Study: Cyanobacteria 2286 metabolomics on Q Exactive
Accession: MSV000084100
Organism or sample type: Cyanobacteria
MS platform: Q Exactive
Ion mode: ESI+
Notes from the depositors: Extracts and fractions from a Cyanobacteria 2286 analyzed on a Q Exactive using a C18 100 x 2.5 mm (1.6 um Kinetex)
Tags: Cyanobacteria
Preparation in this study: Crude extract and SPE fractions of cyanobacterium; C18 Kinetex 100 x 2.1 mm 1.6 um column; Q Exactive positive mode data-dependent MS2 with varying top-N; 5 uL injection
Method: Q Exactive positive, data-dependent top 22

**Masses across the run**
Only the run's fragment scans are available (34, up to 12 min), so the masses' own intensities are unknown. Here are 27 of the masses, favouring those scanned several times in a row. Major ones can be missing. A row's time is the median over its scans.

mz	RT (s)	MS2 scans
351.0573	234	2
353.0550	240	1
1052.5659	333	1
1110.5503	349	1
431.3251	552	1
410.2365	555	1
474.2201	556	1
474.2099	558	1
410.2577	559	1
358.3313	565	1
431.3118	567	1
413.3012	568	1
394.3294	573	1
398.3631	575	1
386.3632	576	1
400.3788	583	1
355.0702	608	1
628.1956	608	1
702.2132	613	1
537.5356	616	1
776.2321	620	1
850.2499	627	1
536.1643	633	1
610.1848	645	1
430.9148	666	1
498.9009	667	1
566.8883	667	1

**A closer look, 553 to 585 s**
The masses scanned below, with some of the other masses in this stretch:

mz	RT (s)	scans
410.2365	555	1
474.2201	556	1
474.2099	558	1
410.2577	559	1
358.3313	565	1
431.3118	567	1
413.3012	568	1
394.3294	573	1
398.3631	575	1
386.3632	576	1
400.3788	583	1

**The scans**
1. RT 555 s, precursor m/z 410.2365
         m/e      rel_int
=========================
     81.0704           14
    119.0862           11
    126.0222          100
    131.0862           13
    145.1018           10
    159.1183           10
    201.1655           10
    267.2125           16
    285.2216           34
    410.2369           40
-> Level 3: C22H35NO4S | [M+H]+ | FA 20:5 amide of taurine or isomer. The chain is known only by its carbons and double bonds. Class: N-acyl amide.
Peak formulas, by exact mass: 81.0704 C6H9+; 119.0862 C9H11+; 126.0222 C2H8NO3S+; 131.0862 C10H11+; 145.1018 C11H13+; 201.1655 C15H21+; 267.2125 C20H27+; 285.2216 C20H29O+; 410.2369 precursor

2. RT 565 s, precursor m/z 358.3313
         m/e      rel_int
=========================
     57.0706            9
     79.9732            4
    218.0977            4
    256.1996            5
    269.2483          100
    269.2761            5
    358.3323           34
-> The ion is C21H44NO3+. (p = 0.93).
Peak formulas, by exact mass: 57.0706 C4H9+; 269.2483 C17H33O2+; 358.3323 precursor

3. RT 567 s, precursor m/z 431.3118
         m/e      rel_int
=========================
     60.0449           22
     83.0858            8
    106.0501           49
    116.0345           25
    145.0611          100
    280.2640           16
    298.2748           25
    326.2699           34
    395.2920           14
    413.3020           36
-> Ion C22H43N2O6+, likely [M+H]+ of C22H42N2O6; structure open. (p = 0.99). Likely class: Carboxylic acids and derivatives.
Peak formulas, by exact mass: 60.0449 C2H6NO+; 83.0858 C6H11+; 106.0501 C3H8NO3+; 116.0345 C4H6NO3+; 145.0611 C5H9N2O3+; 280.2640 C18H34NO+; 298.2748 C18H36NO2+; 326.2699 C19H36NO3+; 395.2920 C22H39N2O4+; 413.3020 C22H41N2O5+

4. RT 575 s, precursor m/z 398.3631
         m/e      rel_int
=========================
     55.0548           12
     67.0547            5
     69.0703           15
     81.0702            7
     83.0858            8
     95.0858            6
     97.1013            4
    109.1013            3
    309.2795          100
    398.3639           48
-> The ion is C24H48NO3+. (p = 1.00). Likely class: Fatty Acyls.
Structure candidates for C24H48NO3 [M]+, most likely first: CCCCCCCCC=CCCCCCCCC(=O)OCC[N+](C)(C)CCO 0.46; none of these 0.54
Peak formulas, by exact mass: 55.0548 C4H7+; 67.0547 C5H7+; 69.0703 C5H9+; 81.0702 C6H9+; 83.0858 C6H11+; 95.0858 C7H11+; 309.2795 C20H37O2+; 398.3639 precursor

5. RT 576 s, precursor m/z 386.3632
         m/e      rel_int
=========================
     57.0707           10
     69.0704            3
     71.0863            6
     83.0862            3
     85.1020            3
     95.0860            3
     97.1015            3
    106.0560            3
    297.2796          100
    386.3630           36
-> The ion is C23H48NO3+. (p = 0.94).
Peak formulas, by exact mass: 57.0707 C4H9+; 71.0863 C5H11+; 297.2796 C19H37O2+; 386.3630 precursor

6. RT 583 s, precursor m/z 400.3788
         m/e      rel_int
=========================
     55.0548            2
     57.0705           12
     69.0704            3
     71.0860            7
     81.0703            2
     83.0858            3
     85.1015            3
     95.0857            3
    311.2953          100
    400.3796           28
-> Ion C24H50NO3+, likely [M]+ of C24H50NO3; structure open. (p = 0.82).
Structure candidates for C24H50NO3 [M]+, most likely first: 2-hydroxyethyl-dimethyl-(2-octadecanoyloxyethyl)azanium, CCCCCCCCCCCCCCCCCC(=O)OCC[N+](C)(C)CCO 0.49; none of these 0.51
Peak formulas, by exact mass: 57.0705 C4H9+; 71.0860 C5H11+; 311.2953 C20H39O2+; 400.3796 precursor

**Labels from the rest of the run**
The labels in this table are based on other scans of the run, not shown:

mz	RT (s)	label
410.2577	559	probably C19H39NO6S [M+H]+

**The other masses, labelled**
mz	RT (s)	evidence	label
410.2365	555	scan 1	tentatively FA 20:5 amide of taurine or an isomer, C22H35NO4S [M+H]+
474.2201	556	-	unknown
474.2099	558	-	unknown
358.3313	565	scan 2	C21H44NO3+
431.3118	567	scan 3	probably C22H42N2O6 [M+H]+
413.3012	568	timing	probably [M+H-H2O]+ of the molecule that gives 431.3118 (C22H42N2O6)
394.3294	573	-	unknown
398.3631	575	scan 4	C24H48NO3+
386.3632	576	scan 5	C23H48NO3+
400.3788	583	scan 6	probably C24H50NO3 [M]+

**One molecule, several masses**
- At 567 s, 2 masses probably come from one molecule, C22H42N2O6: 431.3118 [M+H]+ and 413.3012 [M+H-H2O]+.